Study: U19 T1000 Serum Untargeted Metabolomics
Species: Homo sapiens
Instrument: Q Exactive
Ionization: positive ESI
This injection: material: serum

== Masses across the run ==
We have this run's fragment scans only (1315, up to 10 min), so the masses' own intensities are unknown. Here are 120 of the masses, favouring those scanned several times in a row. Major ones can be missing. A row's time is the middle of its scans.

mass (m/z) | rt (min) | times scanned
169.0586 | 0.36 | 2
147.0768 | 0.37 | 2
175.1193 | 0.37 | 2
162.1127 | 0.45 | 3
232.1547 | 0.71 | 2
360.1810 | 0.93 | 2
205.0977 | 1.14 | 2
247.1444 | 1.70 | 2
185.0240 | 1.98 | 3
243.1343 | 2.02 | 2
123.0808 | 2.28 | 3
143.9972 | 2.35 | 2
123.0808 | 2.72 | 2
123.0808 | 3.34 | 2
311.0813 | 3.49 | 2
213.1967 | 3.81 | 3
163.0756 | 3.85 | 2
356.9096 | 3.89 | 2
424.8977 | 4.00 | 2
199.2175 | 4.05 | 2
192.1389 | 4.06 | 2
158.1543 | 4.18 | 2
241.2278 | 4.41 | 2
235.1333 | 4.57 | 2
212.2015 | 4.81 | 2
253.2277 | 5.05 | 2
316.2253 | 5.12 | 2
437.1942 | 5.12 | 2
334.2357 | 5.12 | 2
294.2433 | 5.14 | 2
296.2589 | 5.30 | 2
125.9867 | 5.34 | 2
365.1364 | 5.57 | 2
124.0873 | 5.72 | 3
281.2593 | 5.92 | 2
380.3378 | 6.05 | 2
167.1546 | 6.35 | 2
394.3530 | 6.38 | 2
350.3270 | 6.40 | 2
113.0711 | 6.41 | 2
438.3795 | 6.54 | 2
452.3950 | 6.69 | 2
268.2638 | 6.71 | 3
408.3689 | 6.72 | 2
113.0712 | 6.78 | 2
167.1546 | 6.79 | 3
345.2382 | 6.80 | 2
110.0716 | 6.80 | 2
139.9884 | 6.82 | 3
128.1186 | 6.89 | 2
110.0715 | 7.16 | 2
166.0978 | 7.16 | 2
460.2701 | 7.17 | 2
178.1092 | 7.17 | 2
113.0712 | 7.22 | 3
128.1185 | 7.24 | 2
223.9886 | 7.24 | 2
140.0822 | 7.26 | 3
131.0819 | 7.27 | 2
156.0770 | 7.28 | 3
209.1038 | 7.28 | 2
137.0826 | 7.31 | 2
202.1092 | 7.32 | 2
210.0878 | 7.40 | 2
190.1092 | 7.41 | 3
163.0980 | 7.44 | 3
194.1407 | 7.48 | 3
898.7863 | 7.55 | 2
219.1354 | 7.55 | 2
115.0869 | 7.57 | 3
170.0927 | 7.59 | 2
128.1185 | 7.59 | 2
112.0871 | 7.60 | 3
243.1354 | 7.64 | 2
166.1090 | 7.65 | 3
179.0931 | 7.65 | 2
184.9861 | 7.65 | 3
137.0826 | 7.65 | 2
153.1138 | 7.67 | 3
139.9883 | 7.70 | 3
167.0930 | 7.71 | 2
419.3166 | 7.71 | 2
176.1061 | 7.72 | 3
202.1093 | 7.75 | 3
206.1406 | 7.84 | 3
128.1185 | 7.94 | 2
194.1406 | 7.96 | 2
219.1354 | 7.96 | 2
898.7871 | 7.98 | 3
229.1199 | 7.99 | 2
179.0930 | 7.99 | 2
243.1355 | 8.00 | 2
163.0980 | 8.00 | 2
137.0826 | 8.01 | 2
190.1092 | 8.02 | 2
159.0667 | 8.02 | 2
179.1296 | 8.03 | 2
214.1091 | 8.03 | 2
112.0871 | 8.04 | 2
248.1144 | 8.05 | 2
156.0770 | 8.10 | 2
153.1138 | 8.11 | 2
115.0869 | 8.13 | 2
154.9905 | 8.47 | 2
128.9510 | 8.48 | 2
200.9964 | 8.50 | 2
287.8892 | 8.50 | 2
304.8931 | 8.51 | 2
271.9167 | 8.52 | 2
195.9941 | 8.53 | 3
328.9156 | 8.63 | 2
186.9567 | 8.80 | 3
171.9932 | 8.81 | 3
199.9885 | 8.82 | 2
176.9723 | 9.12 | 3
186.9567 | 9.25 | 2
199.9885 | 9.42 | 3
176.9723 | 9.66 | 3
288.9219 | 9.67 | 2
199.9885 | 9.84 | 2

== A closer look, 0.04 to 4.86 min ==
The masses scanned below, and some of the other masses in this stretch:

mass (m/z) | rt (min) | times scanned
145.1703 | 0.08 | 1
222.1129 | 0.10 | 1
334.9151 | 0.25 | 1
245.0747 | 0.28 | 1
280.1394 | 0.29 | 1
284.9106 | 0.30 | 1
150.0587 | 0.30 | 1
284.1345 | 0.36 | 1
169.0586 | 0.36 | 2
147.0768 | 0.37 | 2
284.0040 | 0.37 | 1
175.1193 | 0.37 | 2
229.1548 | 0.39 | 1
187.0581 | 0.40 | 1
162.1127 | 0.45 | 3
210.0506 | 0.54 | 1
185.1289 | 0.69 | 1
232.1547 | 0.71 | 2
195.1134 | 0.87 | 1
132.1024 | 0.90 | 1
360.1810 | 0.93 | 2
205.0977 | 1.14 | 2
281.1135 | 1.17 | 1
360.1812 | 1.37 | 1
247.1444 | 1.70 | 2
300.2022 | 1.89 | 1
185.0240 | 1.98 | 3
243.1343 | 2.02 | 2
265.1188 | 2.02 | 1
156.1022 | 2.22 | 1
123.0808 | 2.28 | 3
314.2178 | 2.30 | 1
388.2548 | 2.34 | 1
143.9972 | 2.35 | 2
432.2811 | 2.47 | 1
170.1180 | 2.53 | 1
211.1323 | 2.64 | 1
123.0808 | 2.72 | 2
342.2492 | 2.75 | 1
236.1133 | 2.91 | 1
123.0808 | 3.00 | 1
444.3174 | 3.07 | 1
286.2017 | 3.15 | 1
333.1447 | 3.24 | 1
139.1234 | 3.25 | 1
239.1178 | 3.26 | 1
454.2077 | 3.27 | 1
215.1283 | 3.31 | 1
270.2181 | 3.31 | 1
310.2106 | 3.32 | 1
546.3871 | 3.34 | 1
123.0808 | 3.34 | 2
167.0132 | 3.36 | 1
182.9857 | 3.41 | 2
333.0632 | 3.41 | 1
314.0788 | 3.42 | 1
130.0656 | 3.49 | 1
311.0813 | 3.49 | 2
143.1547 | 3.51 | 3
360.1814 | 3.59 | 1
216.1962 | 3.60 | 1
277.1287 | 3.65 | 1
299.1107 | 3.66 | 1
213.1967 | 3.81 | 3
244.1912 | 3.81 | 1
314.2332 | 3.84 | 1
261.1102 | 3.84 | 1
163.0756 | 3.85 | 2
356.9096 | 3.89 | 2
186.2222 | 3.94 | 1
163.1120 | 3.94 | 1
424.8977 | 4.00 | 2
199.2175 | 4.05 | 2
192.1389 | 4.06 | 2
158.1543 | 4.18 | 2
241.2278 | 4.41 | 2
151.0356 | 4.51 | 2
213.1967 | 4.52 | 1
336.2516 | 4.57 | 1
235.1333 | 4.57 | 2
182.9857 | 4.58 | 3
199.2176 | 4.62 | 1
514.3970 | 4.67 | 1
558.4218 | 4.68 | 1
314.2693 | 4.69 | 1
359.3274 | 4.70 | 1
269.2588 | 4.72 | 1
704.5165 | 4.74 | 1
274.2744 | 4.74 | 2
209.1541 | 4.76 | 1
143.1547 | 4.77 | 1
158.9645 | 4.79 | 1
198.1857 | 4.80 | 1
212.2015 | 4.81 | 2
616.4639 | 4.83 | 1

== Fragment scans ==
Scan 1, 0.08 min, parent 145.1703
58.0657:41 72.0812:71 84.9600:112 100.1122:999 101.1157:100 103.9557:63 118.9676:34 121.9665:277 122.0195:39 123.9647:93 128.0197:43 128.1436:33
C8H21N2+; most likely C8H20N2 as [M+H]+. No structure assigned. (p = 0.91). Likely class: Organonitrogen compounds.
Peaks: 58.0657 = C3H8N+ | 72.0812 = C4H10N+ | 100.1122 = C6H14N+
Ranked candidates for C8H20N2 [M+H]+: N,N'-diethylbutane-1,4-diamine, CCNCCCCNCC (32%) | not listed (68%)

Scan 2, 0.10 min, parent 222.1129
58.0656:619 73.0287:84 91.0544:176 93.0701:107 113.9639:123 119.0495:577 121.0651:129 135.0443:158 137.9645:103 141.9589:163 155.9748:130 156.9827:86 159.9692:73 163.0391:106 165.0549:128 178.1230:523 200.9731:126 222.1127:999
Ion formula C12H16NO3+; adduct and structure open. (p = 1.00).
Peaks: 58.0656 = C3H8N+ | 73.0287 = C3H5O2+ | 91.0544 = C7H7+ | 93.0701 = C7H9+ | 119.0495 = C8H7O+ | 121.0651 = C8H9O+ | 135.0443 = C8H7O2+ | 163.0391 = C9H7O3+ | 165.0549 = C9H9O3+ | 178.1230 = C11H16NO+ | 222.1127 = precursor

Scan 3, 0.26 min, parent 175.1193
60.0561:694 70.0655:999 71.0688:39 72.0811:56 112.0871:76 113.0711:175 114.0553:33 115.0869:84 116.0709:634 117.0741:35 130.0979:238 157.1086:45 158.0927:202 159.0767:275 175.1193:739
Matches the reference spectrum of Arginine. Formula C6H14N4O2, ion [M+H]+, structure N=C(N)NCCCC(N)C(=O)O. Compound class: Organic acids and derivatives > Carboxylic acids and derivatives.
Peaks: 70.0655 = C4H8N+ | 72.0811 = C4H10N+ | 112.0871 = C5H10N3+ | 113.0711 = C5H9N2O+ | 115.0869 = C5H11N2O+ | 116.0709 = C5H10NO2+ (*CCCC(N)C(=O)O) | 130.0979 = C5H12N3O+ | 157.1086 = C6H13N4O+ | 158.0927 = C6H12N3O2+ | 175.1193 = precursor

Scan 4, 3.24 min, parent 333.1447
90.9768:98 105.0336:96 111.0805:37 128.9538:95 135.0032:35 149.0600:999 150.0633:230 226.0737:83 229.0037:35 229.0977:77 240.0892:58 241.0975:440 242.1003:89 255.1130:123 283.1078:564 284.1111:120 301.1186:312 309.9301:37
C17H21N2O5+; most likely C17H20N2O5 as [M+H]+. No structure assigned. A better scan would help confirm this. (p = 0.89).
Peaks: 105.0336 = C7H5O+ | 149.0600 = C9H9O2+ | 229.0977 = C13H13N2O2+ | 241.0975 = C14H13N2O2+ | 255.1130 = C15H15N2O2+ | 283.1078 = C16H15N2O3+ | 301.1186 = C16H17N2O4+

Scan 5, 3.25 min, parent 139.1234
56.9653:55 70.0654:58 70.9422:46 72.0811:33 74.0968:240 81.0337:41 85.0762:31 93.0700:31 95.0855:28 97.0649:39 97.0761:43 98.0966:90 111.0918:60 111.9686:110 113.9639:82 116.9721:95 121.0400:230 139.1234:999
Ion formula probably C8H15N2+. This spectrum alone may not be enough to confirm it.

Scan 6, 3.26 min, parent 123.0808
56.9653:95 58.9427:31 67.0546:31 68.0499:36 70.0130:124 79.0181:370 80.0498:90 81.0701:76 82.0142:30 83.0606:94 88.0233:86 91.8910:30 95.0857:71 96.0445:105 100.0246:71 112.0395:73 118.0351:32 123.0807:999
C8H11O+; most likely C8H10O as [M+H]+. No structure assigned.

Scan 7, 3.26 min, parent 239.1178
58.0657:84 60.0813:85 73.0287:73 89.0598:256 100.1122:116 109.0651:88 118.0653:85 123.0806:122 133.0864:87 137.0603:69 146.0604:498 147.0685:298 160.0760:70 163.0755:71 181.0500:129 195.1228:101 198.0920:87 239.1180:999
C15H15N2O+; most likely C15H14N2O as [M+H]+. No structure assigned. A better scan would help confirm this. (p = 0.74).
Peaks: 58.0657 = C3H8N+ | 109.0651 = C7H9O+ | 118.0653 = C8H8N+ | 123.0806 = C8H11O+ | 146.0604 = C9H8NO+ | 147.0685 = C9H9NO+• | 160.0760 = C10H10NO+ | 198.0920 = C13H12NO+ | 239.1180 = precursor

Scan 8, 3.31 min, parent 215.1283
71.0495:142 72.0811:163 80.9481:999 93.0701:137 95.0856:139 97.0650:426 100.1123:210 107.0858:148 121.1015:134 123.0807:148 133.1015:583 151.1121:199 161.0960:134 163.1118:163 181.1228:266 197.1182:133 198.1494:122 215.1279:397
Ion formula probably C11H19O4+. (p = 0.56).
Peaks: 71.0495 = C4H7O+ | 93.0701 = C7H9+ | 95.0856 = C7H11+ | 97.0650 = C6H9O+ | 107.0858 = C8H11+ | 121.1015 = C9H13+ | 123.0807 = C8H11O+ | 133.1015 = C10H13+ | 151.1121 = C10H15O+ | 161.0960 = C11H13O+ | 197.1182 = C11H17O3+ | 215.1279 = precursor

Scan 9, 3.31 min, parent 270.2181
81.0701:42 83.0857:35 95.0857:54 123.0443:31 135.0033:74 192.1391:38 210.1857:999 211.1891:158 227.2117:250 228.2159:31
C14H28N3O2+; most likely C14H27N3O2 as [M+H]+. No structure assigned. (p = 0.89).
Peaks: 81.0701 = C6H9+ | 95.0857 = C7H11+ | 210.1857 = C13H24NO+ | 227.2117 = C13H27N2O+

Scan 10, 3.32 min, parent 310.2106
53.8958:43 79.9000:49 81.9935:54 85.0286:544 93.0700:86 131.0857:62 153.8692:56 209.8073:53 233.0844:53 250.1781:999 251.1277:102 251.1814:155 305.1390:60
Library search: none. Formula: undetermined. By mass alone: 93.0700 C7H9+, 85.0286 C4H5O2+.

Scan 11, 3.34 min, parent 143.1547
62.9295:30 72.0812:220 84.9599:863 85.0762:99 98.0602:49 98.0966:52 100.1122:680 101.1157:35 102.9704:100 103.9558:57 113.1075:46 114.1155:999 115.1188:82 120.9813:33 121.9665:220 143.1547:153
C8H19N2+; most likely C8H18N2 as [M+H]+. No structure assigned. (p = 0.75).
Peaks: 72.0812 = C4H10N+ | 85.0762 = C4H9N2+ | 98.0966 = C6H12N+ | 100.1122 = C6H14N+ | 113.1075 = C6H13N2+ | 143.1547 = precursor

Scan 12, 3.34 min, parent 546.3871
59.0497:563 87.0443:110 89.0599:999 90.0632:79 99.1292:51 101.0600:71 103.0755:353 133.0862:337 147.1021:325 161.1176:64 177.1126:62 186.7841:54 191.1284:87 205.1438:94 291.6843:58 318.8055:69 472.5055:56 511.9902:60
Ion formula probably C25H56NO11+. (p = 0.61). Likely class: Organooxygen compounds.
Peaks: 59.0497 = C3H7O+ | 87.0443 = C4H7O2+ | 89.0599 = C4H9O2+ | 101.0600 = C5H9O2+ | 103.0755 = C5H11O2+ | 133.0862 = C6H13O3+ | 147.1021 = C7H15O3+ | 161.1176 = C8H17O3+ | 177.1126 = C8H17O4+ | 191.1284 = C9H19O4+ | 205.1438 = C10H21O4+
Ranked candidates for C25H52O11 [M+NH4]+: CCCCOCCOCCOCCOCCOCCOCCOCCOCCOCCOCCOC (24%) | not listed (76%)

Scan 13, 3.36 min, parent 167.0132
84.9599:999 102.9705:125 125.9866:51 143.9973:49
Reads as inorganic or metal-containing ion. (p = 0.80)

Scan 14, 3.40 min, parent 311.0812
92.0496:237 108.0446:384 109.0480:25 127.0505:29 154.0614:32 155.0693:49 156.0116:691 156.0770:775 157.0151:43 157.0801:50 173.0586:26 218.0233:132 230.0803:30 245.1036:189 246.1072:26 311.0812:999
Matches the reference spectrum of Sulfadimethoxine. Formula C12H14N4O4S, ion [M+H]+, structure COc1cc(NS(=O)(=O)c2ccc(N)cc2)nc(OC)n1. Ambiguous: Sulfadoxine (COc1ncnc(NS(=O)(=O)c2ccc(N)cc2)c1OC) fits too. Compound class: Benzenoids / Benzene and substituted derivatives.
Peaks: 92.0496 = C6H6N+ | 108.0446 = C6H6NO+ | 127.0505 = C5H7N2O2+ | 154.0614 = C6H8N3O2+ | 156.0116 = C6H6NO2S+ | 156.0770 = C6H10N3O2+ | 218.0233 = C6H8N3O4S+ | 245.1036 = C12H13N4O2+ | 311.0812 = precursor

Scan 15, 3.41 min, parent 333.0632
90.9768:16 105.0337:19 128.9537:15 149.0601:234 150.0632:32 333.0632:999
Appears at about the same time as scan 14, and together they fit one molecule, C12H14N4O4S, as [M+H]+ there and [M+Na]+ here. Tentatively Sulfadimethoxine, COc1cc(NS(=O)(=O)c2ccc(N)cc2)nc(OC)n1 (C12H14N4O4S, [M+Na]+). (p = 0.66). Likely class: Benzene and substituted derivatives. This ion alone may not settle the call.
Peaks: 105.0337 = C7H5O+ | 149.0601 = C9H9O2+ | 333.0632 = precursor

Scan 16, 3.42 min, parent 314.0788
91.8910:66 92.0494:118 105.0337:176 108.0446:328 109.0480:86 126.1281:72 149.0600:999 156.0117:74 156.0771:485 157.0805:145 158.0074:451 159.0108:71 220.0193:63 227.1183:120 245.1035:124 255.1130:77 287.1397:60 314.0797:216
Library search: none. Formula: undetermined. By mass alone: 156.0771 C6H10N3O2+, 108.0446 C6H6NO+, 92.0494 C6H6N+.

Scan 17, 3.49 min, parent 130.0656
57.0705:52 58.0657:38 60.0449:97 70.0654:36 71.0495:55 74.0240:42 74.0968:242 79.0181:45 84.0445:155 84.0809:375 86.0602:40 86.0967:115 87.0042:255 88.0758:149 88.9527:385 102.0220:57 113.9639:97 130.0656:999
Ion formula probably C9H8N+. Possibly formed in the source.

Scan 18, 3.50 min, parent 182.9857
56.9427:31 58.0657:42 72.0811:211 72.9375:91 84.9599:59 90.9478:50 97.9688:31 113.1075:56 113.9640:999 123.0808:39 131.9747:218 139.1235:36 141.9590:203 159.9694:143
Reads as inorganic or metal-containing ion. (p = 0.80)

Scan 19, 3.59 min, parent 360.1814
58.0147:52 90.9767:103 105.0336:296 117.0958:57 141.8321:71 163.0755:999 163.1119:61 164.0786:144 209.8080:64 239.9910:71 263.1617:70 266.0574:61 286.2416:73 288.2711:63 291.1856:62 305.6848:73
C20H26NO5+; most likely C20H22O5 as [M+NH4]+. No structure assigned. (p = 0.84). Likely class: Benzene and substituted derivatives. A better scan would help confirm this.
Peaks: 105.0336 = C7H5O+ | 163.0755 = C10H11O2+ | 163.1119 = C11H15O+
Ranked candidates for C20H22O5 [M+NH4]+: Di(propylene glycol) dibenzoate, CC(COCC(C)OC(=O)c1ccccc1)OC(=O)c1ccccc1 (25%) | 2-(2-benzoyloxypropoxy)propyl benzoate, CC(COC(=O)c1ccccc1)OCC(C)OC(=O)c1ccccc1 (11%) | 3-(3-benzoyloxypropoxy)propyl benzoate, O=C(OCCCOCCCOC(=O)c1ccccc1)c1ccccc1 (8%) | 2-(1-benzoyloxypropan-2-yloxy)propyl benzoate, CC(COC(=O)c1ccccc1)OC(C)COC(=O)c1ccccc1 (4%) | not listed (52%)

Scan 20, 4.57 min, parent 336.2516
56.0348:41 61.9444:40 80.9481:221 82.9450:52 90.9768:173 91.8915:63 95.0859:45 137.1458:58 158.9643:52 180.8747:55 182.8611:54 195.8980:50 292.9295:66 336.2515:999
Ion formula probably C18H35NNaO3+. This ion alone may not settle the call.

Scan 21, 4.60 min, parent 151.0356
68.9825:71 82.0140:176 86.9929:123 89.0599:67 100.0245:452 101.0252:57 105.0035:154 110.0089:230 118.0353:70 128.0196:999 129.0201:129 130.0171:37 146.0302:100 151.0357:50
Probably not a sample metabolite as such: magnesium adduct ion, MgC5H7N2O2+. (p = 0.79)

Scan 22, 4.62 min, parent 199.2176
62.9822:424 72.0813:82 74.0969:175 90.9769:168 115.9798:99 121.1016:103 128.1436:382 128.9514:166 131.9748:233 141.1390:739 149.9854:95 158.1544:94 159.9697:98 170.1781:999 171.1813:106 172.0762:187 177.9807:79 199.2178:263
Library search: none. Formula: undetermined. By mass alone: 141.1390 C8H17N2+, 128.1436 C8H18N+, 74.0969 C4H12N+, 72.0813 C4H10N+.

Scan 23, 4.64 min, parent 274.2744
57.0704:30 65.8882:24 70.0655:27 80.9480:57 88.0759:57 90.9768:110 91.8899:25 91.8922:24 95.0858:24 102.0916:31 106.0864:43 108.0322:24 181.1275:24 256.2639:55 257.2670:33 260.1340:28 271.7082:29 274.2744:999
Ion formula C16H36NO2+; adduct and structure open.

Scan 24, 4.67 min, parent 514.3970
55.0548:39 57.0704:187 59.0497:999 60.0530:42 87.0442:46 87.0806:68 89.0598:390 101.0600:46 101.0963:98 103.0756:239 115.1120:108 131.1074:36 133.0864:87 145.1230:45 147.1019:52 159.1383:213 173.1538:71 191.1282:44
Ion formula probably C25H56NO9+. (p = 0.58).
Peaks: 57.0704 = C4H9+ | 59.0497 = C3H7O+ | 87.0442 = C4H7O2+ | 87.0806 = C5H11O+ | 89.0598 = C4H9O2+ | 101.0600 = C5H9O2+ | 101.0963 = C6H13O+ | 103.0756 = C5H11O2+ | 115.1120 = C7H15O+ | 133.0864 = C6H13O3+ | 145.1230 = C8H17O2+ | 147.1019 = C7H15O3+ | 159.1383 = C9H19O2+ | 173.1538 = C10H21O2+ | 191.1282 = C9H19O4+

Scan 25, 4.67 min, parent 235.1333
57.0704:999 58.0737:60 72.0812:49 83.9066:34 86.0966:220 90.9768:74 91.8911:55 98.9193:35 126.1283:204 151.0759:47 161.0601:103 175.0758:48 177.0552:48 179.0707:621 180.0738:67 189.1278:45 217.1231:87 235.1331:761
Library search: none. Formula: undetermined. Precursor loses C4H8 to 179.0707. By mass alone: 126.1283 C8H16N+, 86.0966 C5H12N+, 57.0704 C4H9+.

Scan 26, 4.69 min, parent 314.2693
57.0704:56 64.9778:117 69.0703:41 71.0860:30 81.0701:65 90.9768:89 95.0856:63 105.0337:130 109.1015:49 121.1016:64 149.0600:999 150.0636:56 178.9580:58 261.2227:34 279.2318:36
Ion formula C18H36NO3+; adduct and structure open.

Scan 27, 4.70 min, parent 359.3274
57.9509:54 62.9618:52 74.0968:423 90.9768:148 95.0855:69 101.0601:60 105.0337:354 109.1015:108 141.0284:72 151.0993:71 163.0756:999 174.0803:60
Ion formula probably C20H43N2O3+. This ion alone may not settle the call.

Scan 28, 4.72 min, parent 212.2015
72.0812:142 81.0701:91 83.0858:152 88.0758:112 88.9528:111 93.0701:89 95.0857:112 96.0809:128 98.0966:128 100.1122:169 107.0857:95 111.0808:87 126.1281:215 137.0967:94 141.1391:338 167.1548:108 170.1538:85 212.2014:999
C13H26NO+; most likely C13H25NO as [M+H]+. No structure assigned. (p = 0.82).
Peaks: 72.0812 = C4H10N+ | 81.0701 = C6H9+ | 83.0858 = C6H11+ | 88.0758 = C4H10NO+ | 93.0701 = C7H9+ | 95.0857 = C7H11+ | 96.0809 = C6H10N+ | 98.0966 = C6H12N+ | 100.1122 = C6H14N+ | 107.0857 = C8H11+ | 111.0808 = C7H11O+ | 126.1281 = C8H16N+ | 170.1538 = C10H20NO+ | 212.2014 = precursor
Ranked candidates for C13H25NO [M+H]+: N-Ethyl-4-menthane-3-carboxamide, CCNC(=O)C1CC(C)CCC1C(C)C (33%) | N-undec-10-enylacetamide, C=CCCCCCCCCCNC(C)=O (4%) | not listed (63%)

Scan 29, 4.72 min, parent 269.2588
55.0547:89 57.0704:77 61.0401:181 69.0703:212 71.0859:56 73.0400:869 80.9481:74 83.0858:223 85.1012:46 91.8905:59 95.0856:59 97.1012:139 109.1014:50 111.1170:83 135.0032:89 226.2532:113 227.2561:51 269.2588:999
C16H33N2O+; most likely C16H32N2O as [M+H]+. No structure assigned. (p = 0.79).
Peaks: 55.0547 = C4H7+ | 57.0704 = C4H9+ | 69.0703 = C5H9+ | 71.0859 = C5H11+ | 73.0400 = C2H5N2O+ | 83.0858 = C6H11+ | 85.1012 = C6H13+ | 95.0856 = C7H11+ | 97.1012 = C7H13+ | 109.1014 = C8H13+ | 111.1170 = C8H15+ | 226.2532 = C15H32N+ | 269.2588 = precursor

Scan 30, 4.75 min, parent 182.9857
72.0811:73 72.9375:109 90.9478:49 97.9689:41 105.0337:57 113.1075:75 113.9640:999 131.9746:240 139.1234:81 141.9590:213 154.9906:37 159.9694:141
Reads as inorganic or metal-containing ion. (p = 0.80)

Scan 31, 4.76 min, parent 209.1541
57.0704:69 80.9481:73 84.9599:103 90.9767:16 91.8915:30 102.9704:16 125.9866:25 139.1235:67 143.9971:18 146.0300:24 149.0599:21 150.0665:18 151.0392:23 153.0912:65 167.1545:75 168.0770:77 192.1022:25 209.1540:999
Ion formula probably C13H21O2+. This spectrum alone may not be enough to confirm it.

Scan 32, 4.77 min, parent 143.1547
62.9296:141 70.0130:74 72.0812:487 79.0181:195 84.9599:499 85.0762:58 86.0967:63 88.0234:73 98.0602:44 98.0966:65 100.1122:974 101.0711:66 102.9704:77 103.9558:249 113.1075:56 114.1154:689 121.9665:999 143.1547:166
C8H19N2+; most likely C8H18N2 as [M+H]+. No structure assigned. (p = 0.80).
Peaks: 72.0812 = C4H10N+ | 85.0762 = C4H9N2+ | 86.0967 = C5H12N+ | 98.0966 = C6H12N+ | 100.1122 = C6H14N+ | 113.1075 = C6H13N2+ | 143.1547 = precursor

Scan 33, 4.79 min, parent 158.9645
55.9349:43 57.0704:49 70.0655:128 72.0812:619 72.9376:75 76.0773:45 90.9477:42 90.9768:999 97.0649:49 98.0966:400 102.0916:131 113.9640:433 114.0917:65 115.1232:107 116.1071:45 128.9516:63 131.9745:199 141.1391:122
Reads as salt cluster ion. A better scan would help confirm this. (p = 0.78)

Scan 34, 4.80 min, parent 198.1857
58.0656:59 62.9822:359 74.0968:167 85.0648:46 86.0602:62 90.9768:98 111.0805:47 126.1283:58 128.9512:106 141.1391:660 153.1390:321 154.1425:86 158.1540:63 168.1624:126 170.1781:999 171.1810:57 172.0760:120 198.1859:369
Ion formula probably C12H24NO+. This spectrum alone may not be enough to confirm it. Much of the strong signal is not assigned to this ion.

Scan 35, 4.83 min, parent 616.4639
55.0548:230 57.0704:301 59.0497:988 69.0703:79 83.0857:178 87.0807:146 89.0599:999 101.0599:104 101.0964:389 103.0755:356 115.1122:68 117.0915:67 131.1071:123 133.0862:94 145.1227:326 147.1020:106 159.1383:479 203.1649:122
[M+NH4]+ of C30H62O11; a weak lead is CCCCCCCCCCOCCOCCOCCOCCOCCOCCOCCOCCOCCOCCO or something close to it. (p = 0.51). Likely class: Organooxygen compounds.
Peaks: 55.0548 = C4H7+ | 57.0704 = C4H9+ | 59.0497 = C3H7O+ | 69.0703 = C5H9+ | 83.0857 = C6H11+ | 87.0807 = C5H11O+ | 89.0599 = C4H9O2+ | 101.0599 = C5H9O2+ | 101.0964 = C6H13O+ | 103.0755 = C5H11O2+ | 115.1122 = C7H15O+ | 117.0915 = C6H13O2+ | 131.1071 = C7H15O2+ | 133.0862 = C6H13O3+ | 145.1227 = C8H17O2+ | 147.1020 = C7H15O3+ | 159.1383 = C9H19O2+ | 203.1649 = C11H23O3+

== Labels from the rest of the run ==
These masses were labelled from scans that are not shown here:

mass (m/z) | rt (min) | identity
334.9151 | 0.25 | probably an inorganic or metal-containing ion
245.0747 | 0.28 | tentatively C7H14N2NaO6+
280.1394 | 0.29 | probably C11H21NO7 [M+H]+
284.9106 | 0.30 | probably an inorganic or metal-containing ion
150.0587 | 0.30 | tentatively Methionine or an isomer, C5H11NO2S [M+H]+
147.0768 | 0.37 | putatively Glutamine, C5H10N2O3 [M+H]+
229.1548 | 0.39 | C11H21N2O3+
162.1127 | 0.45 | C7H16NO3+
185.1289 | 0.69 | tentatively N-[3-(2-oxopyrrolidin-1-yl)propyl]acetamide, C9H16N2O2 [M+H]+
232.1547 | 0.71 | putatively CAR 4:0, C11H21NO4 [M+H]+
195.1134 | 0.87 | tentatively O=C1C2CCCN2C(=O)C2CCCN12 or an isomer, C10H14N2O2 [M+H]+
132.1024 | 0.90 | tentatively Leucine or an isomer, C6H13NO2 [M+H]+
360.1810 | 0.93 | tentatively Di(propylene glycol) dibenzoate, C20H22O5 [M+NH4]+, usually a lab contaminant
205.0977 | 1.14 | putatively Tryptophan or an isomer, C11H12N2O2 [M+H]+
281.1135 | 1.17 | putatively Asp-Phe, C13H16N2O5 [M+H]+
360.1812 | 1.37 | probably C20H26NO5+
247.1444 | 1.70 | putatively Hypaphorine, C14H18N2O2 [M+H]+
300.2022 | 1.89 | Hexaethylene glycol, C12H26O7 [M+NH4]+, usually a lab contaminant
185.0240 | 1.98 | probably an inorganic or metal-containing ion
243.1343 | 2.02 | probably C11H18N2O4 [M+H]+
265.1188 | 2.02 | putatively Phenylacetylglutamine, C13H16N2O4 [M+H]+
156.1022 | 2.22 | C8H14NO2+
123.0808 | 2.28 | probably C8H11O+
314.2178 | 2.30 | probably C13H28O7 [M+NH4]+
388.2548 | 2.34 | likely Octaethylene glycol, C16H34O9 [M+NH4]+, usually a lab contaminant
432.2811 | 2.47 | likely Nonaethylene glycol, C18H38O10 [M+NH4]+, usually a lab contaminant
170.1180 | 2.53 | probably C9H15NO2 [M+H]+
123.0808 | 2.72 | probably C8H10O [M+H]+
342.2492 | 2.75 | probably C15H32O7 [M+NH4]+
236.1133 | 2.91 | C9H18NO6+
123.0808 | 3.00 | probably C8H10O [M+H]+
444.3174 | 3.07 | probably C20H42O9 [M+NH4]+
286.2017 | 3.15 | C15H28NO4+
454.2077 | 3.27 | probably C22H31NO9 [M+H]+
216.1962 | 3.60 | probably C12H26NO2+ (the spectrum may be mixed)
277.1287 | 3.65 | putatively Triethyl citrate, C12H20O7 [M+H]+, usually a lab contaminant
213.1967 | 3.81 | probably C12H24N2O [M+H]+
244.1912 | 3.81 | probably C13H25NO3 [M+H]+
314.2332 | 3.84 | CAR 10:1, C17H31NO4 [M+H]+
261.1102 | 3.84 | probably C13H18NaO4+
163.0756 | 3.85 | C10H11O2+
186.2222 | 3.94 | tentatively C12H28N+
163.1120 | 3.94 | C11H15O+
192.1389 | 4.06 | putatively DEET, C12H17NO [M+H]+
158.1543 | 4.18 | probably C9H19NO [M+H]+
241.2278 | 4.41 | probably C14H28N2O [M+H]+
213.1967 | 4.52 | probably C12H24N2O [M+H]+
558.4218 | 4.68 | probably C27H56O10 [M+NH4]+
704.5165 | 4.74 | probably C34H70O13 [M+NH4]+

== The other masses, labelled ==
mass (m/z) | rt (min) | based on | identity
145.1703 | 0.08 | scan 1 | probably C8H20N2 [M+H]+
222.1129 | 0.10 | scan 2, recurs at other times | C12H16NO3+ (perhaps background, or a peak's tail)
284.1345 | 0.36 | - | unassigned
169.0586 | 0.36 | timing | probably [M+Na]+ of the molecule that gives 147.0768 (putatively Glutamine)
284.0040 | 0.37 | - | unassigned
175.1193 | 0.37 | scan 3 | putatively Arginine, C6H14N4O2 [M+H]+
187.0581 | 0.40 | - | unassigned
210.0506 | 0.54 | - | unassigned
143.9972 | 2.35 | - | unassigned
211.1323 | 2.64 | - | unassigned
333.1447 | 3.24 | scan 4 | probably C17H20N2O5 [M+H]+
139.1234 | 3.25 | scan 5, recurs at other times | tentatively C8H15N2+ (perhaps background, or a peak's tail)
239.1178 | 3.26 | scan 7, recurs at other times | probably C15H14N2O [M+H]+ (perhaps background, or a peak's tail)
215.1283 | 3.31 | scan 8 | tentatively C11H19O4+
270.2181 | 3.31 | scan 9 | probably C14H27N3O2 [M+H]+
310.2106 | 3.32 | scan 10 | unassigned
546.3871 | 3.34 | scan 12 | tentatively C25H56NO11+
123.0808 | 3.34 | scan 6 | probably C8H10O [M+H]+
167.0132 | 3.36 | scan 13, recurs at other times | probably an inorganic or metal-containing ion (perhaps background, or a peak's tail)
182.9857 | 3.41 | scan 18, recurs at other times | probably an inorganic or metal-containing ion (perhaps background, or a peak's tail)
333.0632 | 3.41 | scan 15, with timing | probably [M+Na]+ of the molecule that gives 311.0813 (putatively Sulfadimethoxine or an isomer), often an added standard
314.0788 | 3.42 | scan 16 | unassigned
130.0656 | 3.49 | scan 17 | tentatively C9H8N+
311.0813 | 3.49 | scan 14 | putatively Sulfadimethoxine or an isomer, C12H14N4O4S [M+H]+, often an added standard
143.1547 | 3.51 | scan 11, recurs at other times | probably C8H18N2 [M+H]+ (perhaps background, or a peak's tail)
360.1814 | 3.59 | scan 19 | probably C20H22O5 [M+NH4]+
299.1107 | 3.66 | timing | probably [M+Na]+ of the molecule that gives 277.1287 (putatively Triethyl citrate), usually a lab contaminant
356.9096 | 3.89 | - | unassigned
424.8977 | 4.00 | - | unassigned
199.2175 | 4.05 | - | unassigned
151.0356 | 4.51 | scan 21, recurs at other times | probably a magnesium adduct ion (perhaps background, or a peak's tail)
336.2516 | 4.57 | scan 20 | tentatively C18H35NNaO3+
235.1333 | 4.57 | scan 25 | unassigned
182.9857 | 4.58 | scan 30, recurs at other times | probably an inorganic or metal-containing ion (perhaps background, or a peak's tail)
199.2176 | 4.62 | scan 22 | unassigned
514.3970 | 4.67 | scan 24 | tentatively C25H56NO9+
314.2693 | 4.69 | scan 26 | probably C18H36NO3+
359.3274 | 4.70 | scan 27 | tentatively C20H43N2O3+
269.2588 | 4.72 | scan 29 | probably C16H32N2O [M+H]+
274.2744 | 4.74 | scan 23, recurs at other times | probably C16H36NO2+ (perhaps background, or a peak's tail)
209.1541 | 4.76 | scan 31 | tentatively C13H21O2+
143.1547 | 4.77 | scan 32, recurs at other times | probably C8H18N2 [M+H]+ (perhaps background, or a peak's tail)
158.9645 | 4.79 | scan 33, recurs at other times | probably a salt cluster ion (perhaps background, or a peak's tail)
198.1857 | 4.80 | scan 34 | tentatively C12H24NO+ (the spectrum may be mixed)
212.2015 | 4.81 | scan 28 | probably C13H25NO [M+H]+
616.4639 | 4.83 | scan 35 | tentatively CCCCCCCCCCOCCOCCOCCOCCOCCOCCOCCOCCOCCOCCO or an isomer, C30H62O11 [M+NH4]+, usually a lab contaminant

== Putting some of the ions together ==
- At 0.37 min, 2 masses probably come from one molecule, putatively Glutamine (C5H10N2O3): 147.0768 [M+H]+ and 169.0586 [M+Na]+.
- At 3.49 min, 2 masses probably come from one molecule, putatively Sulfadimethoxine or an isomer (C12H14N4O4S), often an added standard: 311.0813 [M+H]+ and 333.0632 [M+Na]+.
- At 3.65 min, 2 masses probably come from one molecule, putatively Triethyl citrate (C12H20O7), usually a lab contaminant: 277.1287 [M+H]+ and 299.1107 [M+Na]+.